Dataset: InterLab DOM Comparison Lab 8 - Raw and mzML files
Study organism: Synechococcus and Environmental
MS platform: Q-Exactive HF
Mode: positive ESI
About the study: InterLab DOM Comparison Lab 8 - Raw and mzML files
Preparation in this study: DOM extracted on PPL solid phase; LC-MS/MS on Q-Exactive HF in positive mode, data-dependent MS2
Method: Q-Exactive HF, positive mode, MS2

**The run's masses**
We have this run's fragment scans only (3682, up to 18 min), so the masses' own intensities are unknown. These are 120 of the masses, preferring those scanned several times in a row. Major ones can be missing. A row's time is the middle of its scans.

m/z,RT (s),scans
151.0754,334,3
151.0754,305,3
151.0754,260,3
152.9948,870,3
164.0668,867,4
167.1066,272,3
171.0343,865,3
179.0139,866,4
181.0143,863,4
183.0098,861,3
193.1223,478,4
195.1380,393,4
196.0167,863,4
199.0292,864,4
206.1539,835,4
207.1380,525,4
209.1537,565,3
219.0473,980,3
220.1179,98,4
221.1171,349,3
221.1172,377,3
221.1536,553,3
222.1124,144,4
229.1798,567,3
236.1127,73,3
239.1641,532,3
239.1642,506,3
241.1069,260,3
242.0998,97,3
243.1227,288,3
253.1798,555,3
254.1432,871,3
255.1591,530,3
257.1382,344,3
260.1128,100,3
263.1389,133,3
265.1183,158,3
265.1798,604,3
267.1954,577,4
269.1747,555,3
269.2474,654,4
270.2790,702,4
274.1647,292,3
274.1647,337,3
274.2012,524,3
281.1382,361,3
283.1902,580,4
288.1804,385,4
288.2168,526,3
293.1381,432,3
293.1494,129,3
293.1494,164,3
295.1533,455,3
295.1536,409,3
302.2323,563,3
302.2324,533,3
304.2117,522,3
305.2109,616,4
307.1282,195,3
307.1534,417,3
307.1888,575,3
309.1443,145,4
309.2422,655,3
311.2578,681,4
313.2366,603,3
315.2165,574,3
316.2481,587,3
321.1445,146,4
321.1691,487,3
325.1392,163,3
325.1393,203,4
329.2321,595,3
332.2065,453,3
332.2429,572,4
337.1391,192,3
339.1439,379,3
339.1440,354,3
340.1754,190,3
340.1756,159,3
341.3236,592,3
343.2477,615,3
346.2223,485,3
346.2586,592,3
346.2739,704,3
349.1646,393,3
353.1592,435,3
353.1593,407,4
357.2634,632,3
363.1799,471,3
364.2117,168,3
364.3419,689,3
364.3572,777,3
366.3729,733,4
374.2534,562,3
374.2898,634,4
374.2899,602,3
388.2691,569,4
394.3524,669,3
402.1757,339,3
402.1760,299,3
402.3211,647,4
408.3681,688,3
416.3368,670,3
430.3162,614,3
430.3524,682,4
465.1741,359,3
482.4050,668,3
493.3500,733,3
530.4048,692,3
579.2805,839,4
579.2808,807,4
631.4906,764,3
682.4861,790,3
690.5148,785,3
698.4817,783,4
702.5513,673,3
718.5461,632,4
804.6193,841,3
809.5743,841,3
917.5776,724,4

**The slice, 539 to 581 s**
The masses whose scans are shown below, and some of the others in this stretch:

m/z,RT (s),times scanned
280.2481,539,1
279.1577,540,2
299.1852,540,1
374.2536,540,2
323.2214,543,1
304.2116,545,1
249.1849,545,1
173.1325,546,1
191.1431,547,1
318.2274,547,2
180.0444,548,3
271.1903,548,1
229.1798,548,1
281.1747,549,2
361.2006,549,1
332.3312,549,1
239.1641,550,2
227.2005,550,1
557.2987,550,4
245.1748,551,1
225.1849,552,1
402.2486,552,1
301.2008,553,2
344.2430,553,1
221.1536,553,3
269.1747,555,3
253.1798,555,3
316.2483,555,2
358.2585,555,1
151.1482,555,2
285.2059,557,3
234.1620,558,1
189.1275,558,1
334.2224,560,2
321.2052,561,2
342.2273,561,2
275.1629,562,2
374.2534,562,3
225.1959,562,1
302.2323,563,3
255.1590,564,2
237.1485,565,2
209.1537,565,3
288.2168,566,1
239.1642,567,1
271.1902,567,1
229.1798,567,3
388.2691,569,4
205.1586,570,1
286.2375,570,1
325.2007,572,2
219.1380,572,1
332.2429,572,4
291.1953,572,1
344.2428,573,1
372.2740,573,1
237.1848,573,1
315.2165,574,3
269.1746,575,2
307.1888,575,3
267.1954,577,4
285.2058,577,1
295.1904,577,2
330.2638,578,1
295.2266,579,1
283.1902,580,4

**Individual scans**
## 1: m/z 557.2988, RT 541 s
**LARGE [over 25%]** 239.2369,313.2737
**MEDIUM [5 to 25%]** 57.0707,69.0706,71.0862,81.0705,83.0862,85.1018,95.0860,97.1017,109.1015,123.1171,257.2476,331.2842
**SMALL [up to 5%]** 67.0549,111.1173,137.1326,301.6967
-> Likely the lipid SQMG 16:0 (C25H48O11S, [M+H]+). (p = 0.72).
Assigned peaks:
- 331.2842 C19H39O4+
- 313.2737 C19H37O3+
- 257.2476 C16H33O2+
- 239.2369 C16H31O+
- 123.1171 C9H15+
- 109.1015 C8H13+
- 97.1017 C7H13+
- 95.0860 C7H11+
- 85.1018 C6H13+
- 83.0862 C6H11+
- 81.0705 C6H9+
- 71.0862 C5H11+
- 69.0706 C5H9+
- 57.0707 C4H9+

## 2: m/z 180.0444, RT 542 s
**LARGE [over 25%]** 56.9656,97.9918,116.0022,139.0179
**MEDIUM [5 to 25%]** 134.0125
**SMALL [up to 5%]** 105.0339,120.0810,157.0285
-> Reads as calcium adduct ion (CaC6H10N3O+). (p = 0.90)

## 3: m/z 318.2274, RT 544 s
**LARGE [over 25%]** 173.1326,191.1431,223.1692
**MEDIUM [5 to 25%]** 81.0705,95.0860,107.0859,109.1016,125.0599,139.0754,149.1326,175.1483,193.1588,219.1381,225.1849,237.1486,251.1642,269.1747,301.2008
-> Ion formula C16H32NO5+; adduct and structure open. (p = 1.00).
Assigned peaks:
- 301.2008 C16H29O5+ (loss of NH3)
- 269.1747 C15H25O4+
- 251.1642 C15H23O3+
- 237.1486 C14H21O3+
- 225.1849 C14H25O2+ (loss of C2H7NO3)
- 223.1692 C14H23O2+
- 219.1381 C14H19O2+
- 193.1588 C13H21O+
- 191.1431 C13H19O+
- 175.1483 C13H19+
- 173.1326 C13H17+
- 149.1326 C11H17+
- 139.0754 C8H11O2+
- 125.0599 C7H9O2+
- 109.1016 C8H13+
- 107.0859 C8H11+
- 95.0860 C7H11+
- 81.0705 C6H9+

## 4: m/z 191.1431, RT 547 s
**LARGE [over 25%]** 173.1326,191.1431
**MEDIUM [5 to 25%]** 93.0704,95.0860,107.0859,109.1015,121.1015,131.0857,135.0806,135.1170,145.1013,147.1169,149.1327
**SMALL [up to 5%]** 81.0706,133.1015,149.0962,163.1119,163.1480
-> Ion formula C13H19O+; adduct and structure open. (p = 1.00).
Assigned peaks:
- 191.1431 C13H19O+ precursor
- 173.1326 C13H17+ (loss of H2O)
- 163.1480 C12H19+ (loss of CO)
- 163.1119 C11H15O+ (loss of C2H4)
- 149.1327 C11H17+ (loss of C2H2O)
- 149.0962 C10H13O+ (loss of C3H6)
- 147.1169 C11H15+ (loss of C2H4O)
- 145.1013 C11H13+ (loss of C2H6O)
- 135.1170 C10H15+ (loss of C3H4O)
- 135.0806 C9H11O+ (loss of C4H8)
- 133.1015 C10H13+ (loss of C3H6O)
- 131.0857 C10H11+ (loss of C3H8O)
- 121.1015 C9H13+ (loss of C4H6O)
- 109.1015 C8H13+ (loss of C5H6O)
- 107.0859 C8H11+ (loss of C5H8O)
- 95.0860 C7H11+ (loss of C6H8O)
- 93.0704 C7H9+ (loss of C6H10O)
- 81.0706 C6H9+ (loss of C7H10O)

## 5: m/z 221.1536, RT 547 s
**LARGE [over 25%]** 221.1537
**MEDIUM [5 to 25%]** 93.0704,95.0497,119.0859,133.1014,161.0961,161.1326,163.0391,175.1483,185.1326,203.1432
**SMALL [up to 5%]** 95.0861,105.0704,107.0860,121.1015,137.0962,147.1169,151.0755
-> Ion formula C14H21O2+; adduct and structure open. (p = 1.00).
Assigned peaks:
- 221.1537 C14H21O2+ precursor
- 203.1432 C14H19O+ (loss of H2O)
- 185.1326 C14H17+ (loss of 2 H2O)
- 175.1483 C13H19+ (loss of CH2O2)
- 161.1326 C12H17+ (loss of C2H4O2)
- 161.0961 C11H13O+ (loss of C3H8O)
- 151.0755 C9H11O2+ (loss of C5H10)
- 147.1169 C11H15+ (loss of C3H6O2)
- 137.0962 C9H13O+ (loss of C5H8O)
- 133.1014 C10H13+ (loss of C4H8O2)
- 121.1015 C9H13+ (loss of C5H8O2)
- 119.0859 C9H11+ (loss of C5H10O2)
- 107.0860 C8H11+ (loss of C6H10O2)
- 105.0704 C8H9+ (loss of C6H12O2)
- 95.0861 C7H11+ (loss of C7H10O2)
- 95.0497 C6H7O+ (loss of C8H14O)
- 93.0704 C7H9+ (loss of C7H12O2)

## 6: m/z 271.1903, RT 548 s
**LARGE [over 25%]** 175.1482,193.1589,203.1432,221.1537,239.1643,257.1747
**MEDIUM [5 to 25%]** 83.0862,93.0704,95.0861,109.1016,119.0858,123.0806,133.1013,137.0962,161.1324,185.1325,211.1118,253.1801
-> Ion formula C15H27O4+; adduct and structure open. (p = 1.00).
Assigned peaks:
- 257.1747 C14H25O4+ (loss of CH2)
- 253.1801 C15H25O3+ (loss of H2O)
- 239.1643 C14H23O3+ (loss of CH4O)
- 221.1537 C14H21O2+
- 203.1432 C14H19O+
- 193.1589 C13H21O+ (loss of C2H6O3)
- 185.1325 C14H17+
- 175.1482 C13H19+
- 161.1324 C12H17+
- 137.0962 C9H13O+ (loss of C6H14O3)
- 133.1013 C10H13+
- 123.0806 C8H11O+ (loss of C7H16O3)
- 119.0858 C9H11+
- 109.1016 C8H13+ (loss of C7H14O4)
- 95.0861 C7H11+ (loss of C8H16O4)
- 93.0704 C7H9+ (loss of C8H18O4)
- 83.0862 C6H11+ (loss of C9H16O4)

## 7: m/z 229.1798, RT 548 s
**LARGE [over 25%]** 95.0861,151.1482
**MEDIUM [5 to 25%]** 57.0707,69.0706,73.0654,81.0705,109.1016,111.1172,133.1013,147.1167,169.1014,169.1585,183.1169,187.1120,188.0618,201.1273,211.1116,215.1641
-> Ion C13H25O3+, likely [M+H]+ of C13H24O3; structure open. (p = 0.92).
Assigned peaks:
- 215.1641 C12H23O3+ (loss of CH2)
- 169.1585 C11H21O+ (loss of C2H4O2)
- 151.1482 C11H19+ (loss of C2H6O3)
- 147.1167 C11H15+
- 133.1013 C10H13+
- 111.1172 C8H15+ (loss of C5H10O3)
- 109.1016 C8H13+ (loss of C5H12O3)
- 95.0861 C7H11+ (loss of C6H14O3)
- 81.0705 C6H9+ (loss of C7H16O3)
- 73.0654 C4H9O+ (loss of C9H16O2)
- 69.0706 C5H9+ (loss of C8H16O3)
- 57.0707 C4H9+ (loss of C9H16O3)

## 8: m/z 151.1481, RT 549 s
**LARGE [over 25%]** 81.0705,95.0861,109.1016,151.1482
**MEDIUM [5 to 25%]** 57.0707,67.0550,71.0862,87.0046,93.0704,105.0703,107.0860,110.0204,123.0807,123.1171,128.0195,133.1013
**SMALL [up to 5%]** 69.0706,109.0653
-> Ion formula C11H19+; adduct and structure open. (p = 1.00).
Assigned peaks:
- 151.1482 C11H19+ precursor
- 123.1171 C9H15+ (loss of C2H4)
- 109.1016 C8H13+ (loss of C3H6)
- 107.0860 C8H11+ (loss of C3H8)
- 95.0861 C7H11+ (loss of C4H8)
- 93.0704 C7H9+ (loss of C4H10)
- 81.0705 C6H9+ (loss of C5H10)
- 71.0862 C5H11+ (loss of C6H8)
- 69.0706 C5H9+ (loss of C6H10)
- 67.0550 C5H7+ (loss of C6H12)
- 57.0707 C4H9+ (loss of C7H10)

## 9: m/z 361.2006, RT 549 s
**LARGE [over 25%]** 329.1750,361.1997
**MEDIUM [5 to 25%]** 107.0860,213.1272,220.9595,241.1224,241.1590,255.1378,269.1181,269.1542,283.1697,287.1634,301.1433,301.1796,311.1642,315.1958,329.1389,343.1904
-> Ion formula C21H29O5+; adduct and structure open. (p = 1.00).
Assigned peaks:
- 361.1997 C21H29O5+ precursor
- 343.1904 C21H27O4+ (loss of H2O)
- 329.1750 C20H25O4+ (loss of CH4O)
- 315.1958 C20H27O3+ (loss of CH2O2)
- 311.1642 C20H23O3+
- 301.1796 C19H25O3+ (loss of C2H4O2)
- 301.1433 C18H21O4+ (loss of C3H8O)
- 283.1697 C19H23O2+ (loss of C2H6O3)
- 269.1542 C18H21O2+ (loss of C3H8O3)
- 255.1378 C17H19O2+ (loss of C4H10O3)
- 241.1590 C17H21O+ (loss of C4H8O4)
- 241.1224 C16H17O2+ (loss of C5H12O3)
- 213.1272 C15H17O+ (loss of C6H12O4)
- 107.0860 C8H11+

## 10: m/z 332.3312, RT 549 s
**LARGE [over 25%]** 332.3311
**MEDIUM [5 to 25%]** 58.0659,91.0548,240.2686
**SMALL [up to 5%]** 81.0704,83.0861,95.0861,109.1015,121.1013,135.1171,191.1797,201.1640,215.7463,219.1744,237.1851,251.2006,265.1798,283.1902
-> [M]+ of C23H42N: Benzyl-dimethyl-tetradecylammonium, CCCCCCCCCCCCCC[N+](C)(C)Cc1ccccc1, or an isomer much like it. (p = 0.92). Class: Benzene and substituted derivatives.
Assigned peaks:
- 332.3311 C23H42N+ precursor
- 240.2686 C16H34N+ (loss of C7H8)
- 191.1797 C14H23+ (loss of C9H19N)
- 135.1171 C10H15+ (loss of C13H27N)
- 109.1015 C8H13+
- 95.0861 C7H11+
- 91.0548 C7H7+
- 58.0659 C3H8N+

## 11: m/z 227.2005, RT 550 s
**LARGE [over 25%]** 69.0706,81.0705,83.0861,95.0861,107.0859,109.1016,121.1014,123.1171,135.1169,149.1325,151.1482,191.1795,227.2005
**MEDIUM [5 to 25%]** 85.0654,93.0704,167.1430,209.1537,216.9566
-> Ion C14H27O2+, likely [M+H]+ of C14H26O2; structure open. (p = 0.95).
Assigned peaks:
- 227.2005 C14H27O2+ precursor
- 191.1795 C14H23+ (loss of 2 H2O)
- 167.1430 C11H19O+ (loss of C3H8O)
- 151.1482 C11H19+ (loss of C3H8O2)
- 149.1325 C11H17+
- 123.1171 C9H15+ (loss of C5H12O2)
- 121.1014 C9H13+
- 109.1016 C8H13+ (loss of C6H14O2)
- 107.0859 C8H11+
- 95.0861 C7H11+ (loss of C7H16O2)
- 93.0704 C7H9+
- 85.0654 C5H9O+ (loss of C9H18O)
- 83.0861 C6H11+ (loss of C8H16O2)
- 81.0705 C6H9+ (loss of C8H18O2)
- 69.0706 C5H9+ (loss of C9H18O2)

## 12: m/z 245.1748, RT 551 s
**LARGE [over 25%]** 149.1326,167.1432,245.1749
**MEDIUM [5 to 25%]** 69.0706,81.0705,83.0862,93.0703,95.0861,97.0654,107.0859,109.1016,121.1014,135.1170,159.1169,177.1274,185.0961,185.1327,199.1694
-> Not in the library, but it fragments like Dodecanedioic acid (O=C(O)CCCCCCCCCCC(=O)O) offset by +14.0157 = +CH2. So [M+H]+ of C13H24O4. Treat the relationship as a lead only.
Assigned peaks:
- 245.1749 C13H25O4+ precursor
- 199.1694 C12H23O2+ (loss of CH2O2)
- 177.1274 C12H17O+
- 167.1432 C11H19O+ (loss of C2H6O3)
- 159.1169 C12H15+
- 149.1326 C11H17+
- 135.1170 C10H15+
- 121.1014 C9H13+
- 109.1016 C8H13+ (loss of C5H12O4)
- 107.0859 C8H11+
- 97.0654 C6H9O+ (loss of C7H16O3)
- 95.0861 C7H11+ (loss of C6H14O4)
- 93.0703 C7H9+
- 83.0862 C6H11+ (loss of C7H14O4)
- 81.0705 C6H9+ (loss of C7H16O4)
- 69.0706 C5H9+ (loss of C8H16O4)

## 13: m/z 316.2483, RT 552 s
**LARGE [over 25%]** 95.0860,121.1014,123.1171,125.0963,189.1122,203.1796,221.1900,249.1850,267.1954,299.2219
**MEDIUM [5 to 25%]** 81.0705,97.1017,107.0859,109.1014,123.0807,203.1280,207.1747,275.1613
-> Ion formula C17H34NO4+; adduct and structure open. (p = 1.00).
Assigned peaks:
- 299.2219 C17H31O4+ (loss of NH3)
- 267.1954 C16H27O3+
- 249.1850 C16H25O2+
- 221.1900 C15H25O+
- 207.1747 C14H23O+
- 203.1796 C15H23+
- 203.1280 C10H19O4+ (loss of C7H15N)
- 189.1122 C9H17O4+ (loss of C8H17N)
- 125.0963 C8H13O+ (loss of C9H21NO3)
- 123.1171 C9H15+ (loss of C8H19NO4)
- 123.0807 C8H11O+
- 121.1014 C9H13+
- 109.1014 C8H13+
- 107.0859 C8H11+
- 97.1017 C7H13+
- 95.0860 C7H11+
- 81.0705 C6H9+

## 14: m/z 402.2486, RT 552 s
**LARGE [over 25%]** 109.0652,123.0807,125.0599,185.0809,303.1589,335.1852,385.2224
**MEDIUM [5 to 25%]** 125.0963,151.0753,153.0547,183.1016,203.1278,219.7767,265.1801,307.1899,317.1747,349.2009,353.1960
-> Ion C20H36NO7+, likely [M+NH4]+ of C20H32O7; structure open. (p = 0.98).
Assigned peaks:
- 385.2224 C20H33O7+ (loss of NH3)
- 353.1960 C19H29O6+
- 349.2009 C20H29O5+ (loss of 2 H2O + NH3)
- 335.1852 C19H27O5+
- 317.1747 C19H25O4+
- 303.1589 C18H23O4+
- 265.1801 C16H25O3+ (loss of C4H11NO4)
- 203.1278 C10H19O4+ (loss of C10H17NO3)
- 185.0809 C9H13O4+
- 183.1016 C10H15O3+
- 153.0547 C8H9O3+
- 151.0753 C9H11O2+
- 125.0963 C8H13O+
- 125.0599 C7H9O2+
- 123.0807 C8H11O+
- 109.0652 C7H9O+

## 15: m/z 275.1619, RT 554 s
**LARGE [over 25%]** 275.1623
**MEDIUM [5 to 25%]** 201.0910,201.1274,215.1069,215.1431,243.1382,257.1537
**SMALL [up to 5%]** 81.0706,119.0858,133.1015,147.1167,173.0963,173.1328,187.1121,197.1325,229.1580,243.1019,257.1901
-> Ion formula C15H24NaO3+; adduct and structure open. Another ion of the same compound would help confirm this. (p = 0.98).
Assigned peaks:
- 275.1623 C15H24NaO3+ precursor
- 215.1431 C15H19O+
- 201.1274 C14H17O+
- 197.1325 C15H17+
- 187.1121 C13H15O+
- 173.1328 C13H17+
- 173.0963 C12H13O+
- 147.1167 C11H15+ (loss of C4H9NaO3)
- 133.1015 C10H13+ (loss of C5H11NaO3)
- 119.0858 C9H11+ (loss of C6H13NaO3)
- 81.0706 C6H9+ (loss of C9H15NaO3)

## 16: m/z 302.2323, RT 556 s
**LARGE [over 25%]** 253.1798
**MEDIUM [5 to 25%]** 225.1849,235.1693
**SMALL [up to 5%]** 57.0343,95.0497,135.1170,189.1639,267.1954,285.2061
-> Ion formula C16H32NO4+; adduct and structure open. (p = 1.00).
Assigned peaks:
- 267.1954 C16H27O3+ (loss of H2O + NH3)
- 253.1798 C15H25O3+
- 235.1693 C15H23O2+
- 225.1849 C14H25O2+ (loss of C2H7NO2)
- 189.1639 C14H21+
- 135.1170 C10H15+

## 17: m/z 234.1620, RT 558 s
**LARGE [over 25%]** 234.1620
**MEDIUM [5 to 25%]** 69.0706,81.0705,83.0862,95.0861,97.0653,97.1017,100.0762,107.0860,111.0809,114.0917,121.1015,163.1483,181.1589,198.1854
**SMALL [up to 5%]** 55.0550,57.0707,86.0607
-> Tentative composition C12H25ClNO+. (p = 0.79).
Assigned peaks:
- 234.1620 C12H25ClNO+ precursor
- 198.1854 C12H24NO+ (loss of HCl)
- 121.1015 C9H13+
- 114.0917 C6H12NO+ (loss of C6H13Cl)
- 111.0809 C7H11O+
- 107.0860 C8H11+
- 100.0762 C5H10NO+ (loss of C7H15Cl)
- 97.1017 C7H13+ (loss of C5H12ClNO)
- 97.0653 C6H9O+
- 95.0861 C7H11+
- 86.0607 C4H8NO+ (loss of C8H17Cl)
- 83.0862 C6H11+ (loss of C6H14ClNO)
- 81.0705 C6H9+
- 69.0706 C5H9+ (loss of C7H16ClNO)
- 57.0707 C4H9+ (loss of C8H16ClNO)
- 55.0550 C4H7+ (loss of C8H18ClNO)

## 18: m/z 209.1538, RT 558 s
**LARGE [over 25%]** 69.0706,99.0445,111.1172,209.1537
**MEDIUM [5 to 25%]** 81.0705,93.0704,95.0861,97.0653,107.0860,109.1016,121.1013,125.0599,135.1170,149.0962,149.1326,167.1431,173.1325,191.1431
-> Ion formula C13H21O2+; adduct and structure open. (p = 0.99).
Assigned peaks:
- 209.1537 C13H21O2+ precursor
- 191.1431 C13H19O+ (loss of H2O)
- 173.1325 C13H17+ (loss of 2 H2O)
- 167.1431 C11H19O+ (loss of C2H2O)
- 149.1326 C11H17+ (loss of C2H4O2)
- 149.0962 C10H13O+ (loss of C3H8O)
- 135.1170 C10H15+ (loss of C3H6O2)
- 125.0599 C7H9O2+ (loss of C6H12)
- 121.1013 C9H13+ (loss of C4H8O2)
- 111.1172 C8H15+ (loss of C5H6O2)
- 109.1016 C8H13+ (loss of C5H8O2)
- 107.0860 C8H11+ (loss of C5H10O2)
- 99.0445 C5H7O2+ (loss of C8H14)
- 97.0653 C6H9O+ (loss of C7H12O)
- 95.0861 C7H11+ (loss of C6H10O2)
- 93.0704 C7H9+ (loss of C6H12O2)
- 81.0705 C6H9+ (loss of C7H12O2)
- 69.0706 C5H9+ (loss of C8H12O2)

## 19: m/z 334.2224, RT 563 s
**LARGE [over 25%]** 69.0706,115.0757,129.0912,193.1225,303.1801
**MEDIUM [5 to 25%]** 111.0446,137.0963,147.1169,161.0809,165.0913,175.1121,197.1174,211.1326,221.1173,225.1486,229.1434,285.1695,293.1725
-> Ion C16H32NO6+, likely [M+NH4]+ of C16H28O6; structure open. (p = 0.75).
Assigned peaks:
- 303.1801 C15H27O6+ (loss of CH5N)
- 285.1695 C15H25O5+
- 229.1434 C12H21O4+ (loss of C4H11NO2)
- 225.1486 C13H21O3+
- 221.1173 C13H17O3+
- 175.1121 C12H15O+
- 165.0913 C10H13O2+
- 161.0809 C7H13O4+ (loss of C9H19NO2)
- 147.1169 C11H15+
- 137.0963 C9H13O+
- 129.0912 C7H13O2+
- 115.0757 C6H11O2+
- 111.0446 C6H7O2+
- 69.0706 C5H9+

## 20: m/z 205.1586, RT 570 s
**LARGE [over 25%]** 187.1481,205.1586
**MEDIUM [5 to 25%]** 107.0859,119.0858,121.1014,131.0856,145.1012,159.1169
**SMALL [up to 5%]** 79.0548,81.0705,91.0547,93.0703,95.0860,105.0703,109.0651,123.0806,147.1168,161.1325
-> Ion formula C14H21O+; adduct and structure open. (p = 1.00).
Assigned peaks:
- 205.1586 C14H21O+ precursor
- 187.1481 C14H19+ (loss of H2O)
- 161.1325 C12H17+ (loss of C2H4O)
- 159.1169 C12H15+ (loss of C2H6O)
- 147.1168 C11H15+ (loss of C3H6O)
- 145.1012 C11H13+ (loss of C3H8O)
- 131.0856 C10H11+ (loss of C4H10O)
- 123.0806 C8H11O+ (loss of C6H10)
- 121.1014 C9H13+ (loss of C5H8O)
- 119.0858 C9H11+ (loss of C5H10O)
- 109.0651 C7H9O+ (loss of C7H12)
- 107.0859 C8H11+ (loss of C6H10O)
- 105.0703 C8H9+ (loss of C6H12O)
- 95.0860 C7H11+ (loss of C7H10O)
- 93.0703 C7H9+ (loss of C7H12O)
- 81.0705 C6H9+ (loss of C8H12O)

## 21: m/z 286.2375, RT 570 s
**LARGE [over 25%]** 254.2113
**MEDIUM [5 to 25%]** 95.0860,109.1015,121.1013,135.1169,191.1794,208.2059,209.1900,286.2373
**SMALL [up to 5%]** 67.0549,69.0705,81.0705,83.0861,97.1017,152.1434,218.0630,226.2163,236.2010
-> Ion C16H32NO3+, likely [M+H]+ of C16H31NO3; structure open. (p = 0.99).
Assigned peaks:
- 286.2373 C16H32NO3+ precursor
- 254.2113 C15H28NO2+ (loss of CH4O)
- 226.2163 C14H28NO+ (loss of C2H4O2)
- 209.1900 C14H25O+ (loss of C2H7NO2)
- 208.2059 C14H26N+ (loss of C2H6O3)
- 191.1794 C14H23+
- 135.1169 C10H15+
- 121.1013 C9H13+
- 109.1015 C8H13+ (loss of C8H19NO3)
- 95.0860 C7H11+ (loss of C9H21NO3)
- 81.0705 C6H9+
- 69.0705 C5H9+

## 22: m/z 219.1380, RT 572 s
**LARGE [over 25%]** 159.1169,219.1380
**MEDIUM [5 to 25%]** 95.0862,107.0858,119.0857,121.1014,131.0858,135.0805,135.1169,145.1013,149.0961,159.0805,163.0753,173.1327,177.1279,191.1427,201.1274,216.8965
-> Ion formula C14H19O2+; adduct and structure open. (p = 1.00).
Assigned peaks:
- 219.1380 C14H19O2+ precursor
- 201.1274 C14H17O+ (loss of H2O)
- 191.1427 C13H19O+ (loss of CO)
- 177.1279 C12H17O+ (loss of C2H2O)
- 173.1327 C13H17+ (loss of CH2O2)
- 163.0753 C10H11O2+ (loss of C4H8)
- 159.1169 C12H15+ (loss of C2H4O2)
- 159.0805 C11H11O+ (loss of C3H8O)
- 149.0961 C10H13O+ (loss of C4H6O)
- 145.1013 C11H13+ (loss of C3H6O2)
- 135.1169 C10H15+ (loss of C4H4O2)
- 135.0805 C9H11O+ (loss of C5H8O)
- 131.0858 C10H11+ (loss of C4H8O2)
- 121.1014 C9H13+ (loss of C5H6O2)
- 119.0857 C9H11+ (loss of C5H8O2)
- 107.0858 C8H11+ (loss of C6H8O2)
- 95.0862 C7H11+ (loss of C7H8O2)

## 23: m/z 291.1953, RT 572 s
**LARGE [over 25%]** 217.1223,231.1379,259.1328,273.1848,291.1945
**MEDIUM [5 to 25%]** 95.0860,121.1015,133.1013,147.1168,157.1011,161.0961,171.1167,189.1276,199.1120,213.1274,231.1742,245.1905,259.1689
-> Ion formula C18H27O3+; adduct and structure open. (p = 1.00).
Assigned peaks:
- 291.1945 C18H27O3+ precursor
- 273.1848 C18H25O2+ (loss of H2O)
- 259.1689 C17H23O2+ (loss of CH4O)
- 245.1905 C17H25O+ (loss of CH2O2)
- 231.1742 C16H23O+ (loss of C2H4O2)
- 231.1379 C15H19O2+ (loss of C3H8O)
- 217.1223 C14H17O2+ (loss of C4H10O)
- 213.1274 C15H17O+
- 189.1276 C13H17O+ (loss of C5H10O2)
- 171.1167 C13H15+ (loss of C5H12O3)
- 161.0961 C11H13O+ (loss of C7H14O2)
- 157.1011 C12H13+ (loss of C6H14O3)
- 147.1168 C11H15+ (loss of C7H12O3)
- 133.1013 C10H13+ (loss of C8H14O3)
- 121.1015 C9H13+ (loss of C9H14O3)
- 95.0860 C7H11+ (loss of C11H16O3)

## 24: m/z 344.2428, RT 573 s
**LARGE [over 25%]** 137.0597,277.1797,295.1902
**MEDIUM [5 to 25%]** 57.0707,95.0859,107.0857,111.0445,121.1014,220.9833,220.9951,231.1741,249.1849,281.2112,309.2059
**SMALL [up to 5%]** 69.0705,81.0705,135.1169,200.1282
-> Ion formula C18H34NO5+; adduct and structure open. (p = 1.00).
Assigned peaks:
- 309.2059 C18H29O4+ (loss of H2O + NH3)
- 295.1902 C17H27O4+
- 281.2112 C17H29O3+ (loss of CH5NO2)
- 277.1797 C17H25O3+
- 249.1849 C16H25O2+
- 231.1741 C16H23O+
- 200.1282 C10H18NO3+ (loss of C8H16O2)
- 137.0597 C8H9O2+
- 135.1169 C10H15+
- 121.1014 C9H13+
- 111.0445 C6H7O2+
- 107.0857 C8H11+
- 95.0859 C7H11+
- 81.0705 C6H9+
- 69.0705 C5H9+
- 57.0707 C4H9+

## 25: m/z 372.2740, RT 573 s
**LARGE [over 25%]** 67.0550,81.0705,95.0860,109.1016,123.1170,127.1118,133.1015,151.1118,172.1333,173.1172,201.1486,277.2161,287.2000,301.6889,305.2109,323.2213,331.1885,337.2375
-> Ion formula C20H38NO5+; adduct and structure open. (p = 1.00).
Assigned peaks:
- 337.2375 C20H33O4+ (loss of H2O + NH3)
- 305.2109 C19H29O3+
- 277.2161 C18H29O2+
- 201.1486 C11H21O3+ (loss of C9H17NO2)
- 173.1172 C9H17O3+ (loss of C11H21NO2)
- 172.1333 C9H18NO2+
- 151.1118 C10H15O+
- 133.1015 C10H13+
- 127.1118 C8H15O+
- 123.1170 C9H15+
- 109.1016 C8H13+
- 95.0860 C7H11+
- 81.0705 C6H9+
- 67.0550 C5H7+

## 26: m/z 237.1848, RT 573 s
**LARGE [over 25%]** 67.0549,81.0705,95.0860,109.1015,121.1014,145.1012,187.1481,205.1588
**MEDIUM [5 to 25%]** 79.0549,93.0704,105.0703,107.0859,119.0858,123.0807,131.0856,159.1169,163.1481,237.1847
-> Ion formula C15H25O2+; adduct and structure open. (p = 1.00).
Assigned peaks:
- 237.1847 C15H25O2+ precursor
- 205.1588 C14H21O+ (loss of CH4O)
- 187.1481 C14H19+
- 163.1481 C12H19+ (loss of C3H6O2)
- 159.1169 C12H15+
- 123.0807 C8H11O+ (loss of C7H14O)
- 121.1014 C9H13+ (loss of C6H12O2)
- 119.0858 C9H11+ (loss of C6H14O2)
- 109.1015 C8H13+ (loss of C7H12O2)
- 107.0859 C8H11+ (loss of C7H14O2)
- 105.0703 C8H9+ (loss of C7H16O2)
- 95.0860 C7H11+ (loss of C8H14O2)
- 93.0704 C7H9+ (loss of C8H16O2)
- 81.0705 C6H9+ (loss of C9H16O2)
- 79.0549 C6H7+ (loss of C9H18O2)
- 67.0549 C5H7+ (loss of C10H18O2)

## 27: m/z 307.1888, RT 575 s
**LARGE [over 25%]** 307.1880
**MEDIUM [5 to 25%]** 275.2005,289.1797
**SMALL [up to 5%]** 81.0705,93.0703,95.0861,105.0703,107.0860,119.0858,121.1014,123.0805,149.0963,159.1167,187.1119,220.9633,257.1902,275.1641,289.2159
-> Precursor loses H2O to 289.1797, CH4O to 275.1641. Low-mass fragments fit 159.1167 C12H15+, 149.0963 C10H13O+, 123.0805 C8H11O+, 121.1014 C9H13+, 119.0858 C9H11+, 107.0860 C8H11+, 105.0703 C8H9+, 95.0861 C7H11+, 93.0703 C7H9+, 81.0705 C6H9+.

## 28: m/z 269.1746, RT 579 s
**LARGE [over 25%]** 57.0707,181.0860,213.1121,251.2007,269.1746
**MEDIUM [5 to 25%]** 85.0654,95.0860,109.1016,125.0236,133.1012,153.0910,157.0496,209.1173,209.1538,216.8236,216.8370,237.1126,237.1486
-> Ion C15H25O4+, likely [M+H]+ of C15H24O4; structure open. (p = 0.86).
Assigned peaks:
- 269.1746 C15H25O4+ precursor
- 237.1486 C14H21O3+ (loss of CH4O)
- 213.1121 C11H17O4+ (loss of C4H8)
- 209.1538 C13H21O2+ (loss of C2H4O2)
- 209.1173 C12H17O3+ (loss of C3H8O)
- 181.0860 C10H13O3+ (loss of C5H12O)
- 157.0496 C7H9O4+ (loss of C8H16)
- 153.0910 C9H13O2+ (loss of C6H12O2)
- 133.1012 C10H13+ (loss of C5H12O4)
- 125.0236 C6H5O3+ (loss of C9H20O)
- 109.1016 C8H13+ (loss of C7H12O4)
- 95.0860 C7H11+ (loss of C8H14O4)
- 85.0654 C5H9O+ (loss of C10H16O3)
- 57.0707 C4H9+

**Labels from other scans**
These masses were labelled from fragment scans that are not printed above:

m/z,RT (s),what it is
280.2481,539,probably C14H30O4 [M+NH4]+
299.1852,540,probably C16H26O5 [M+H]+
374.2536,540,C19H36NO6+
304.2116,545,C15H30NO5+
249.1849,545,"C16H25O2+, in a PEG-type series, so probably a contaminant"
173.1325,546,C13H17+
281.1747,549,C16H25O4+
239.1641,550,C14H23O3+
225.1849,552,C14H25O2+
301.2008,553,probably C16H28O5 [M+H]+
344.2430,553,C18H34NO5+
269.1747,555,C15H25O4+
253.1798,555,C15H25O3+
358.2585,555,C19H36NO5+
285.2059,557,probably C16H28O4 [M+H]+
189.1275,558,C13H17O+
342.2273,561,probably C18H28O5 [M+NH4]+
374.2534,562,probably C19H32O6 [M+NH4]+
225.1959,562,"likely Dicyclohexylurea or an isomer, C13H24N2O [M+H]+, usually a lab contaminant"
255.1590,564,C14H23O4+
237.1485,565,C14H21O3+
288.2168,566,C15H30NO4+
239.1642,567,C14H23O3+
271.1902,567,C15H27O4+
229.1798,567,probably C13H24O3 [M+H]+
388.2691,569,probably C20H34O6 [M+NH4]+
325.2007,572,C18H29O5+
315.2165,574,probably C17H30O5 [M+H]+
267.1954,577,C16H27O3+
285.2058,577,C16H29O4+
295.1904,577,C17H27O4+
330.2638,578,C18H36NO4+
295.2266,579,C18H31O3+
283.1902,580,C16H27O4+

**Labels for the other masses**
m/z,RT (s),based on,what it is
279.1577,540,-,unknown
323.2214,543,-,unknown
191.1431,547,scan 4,C13H19O+
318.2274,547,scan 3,C16H32NO5+
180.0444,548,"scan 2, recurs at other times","probably a calcium adduct ion (perhaps background, or a peak's tail)"
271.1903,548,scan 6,C15H27O4+
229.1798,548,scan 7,probably C13H24O3 [M+H]+
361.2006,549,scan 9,C21H29O5+
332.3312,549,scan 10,"Benzyl-dimethyl-tetradecylammonium or an isomer, C23H42N [M]+, usually a lab contaminant"
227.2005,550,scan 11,probably C14H26O2 [M+H]+
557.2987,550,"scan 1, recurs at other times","likely SQMG 16:0, C25H48O11S [M+H]+ (perhaps background, or a peak's tail)"
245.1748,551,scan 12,probably C13H24O4 [M+H]+
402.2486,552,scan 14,probably C20H32O7 [M+NH4]+
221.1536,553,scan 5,C14H21O2+
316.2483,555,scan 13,C17H34NO4+
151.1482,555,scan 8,C11H19+
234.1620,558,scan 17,tentatively C12H25ClNO+
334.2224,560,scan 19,probably C16H28O6 [M+NH4]+
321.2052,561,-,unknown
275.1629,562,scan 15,probably C15H24NaO3+
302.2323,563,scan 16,C16H32NO4+
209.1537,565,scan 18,C13H21O2+
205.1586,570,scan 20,"C14H21O+, in a PEG-type series, so probably a contaminant"
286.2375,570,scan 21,probably C16H31NO3 [M+H]+
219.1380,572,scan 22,C14H19O2+
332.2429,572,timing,probably [M+NH4]+ of the molecule that gives 315.2165 (C17H30O5)
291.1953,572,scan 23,C18H27O3+
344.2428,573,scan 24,C18H34NO5+
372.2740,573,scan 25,C20H38NO5+
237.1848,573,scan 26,C15H25O2+
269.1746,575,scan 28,probably C15H24O4 [M+H]+
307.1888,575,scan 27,unknown

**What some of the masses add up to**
- At 574 s, 2 masses probably come from one molecule, C17H30O5: 315.2165 [M+H]+ and 332.2429 [M+NH4]+.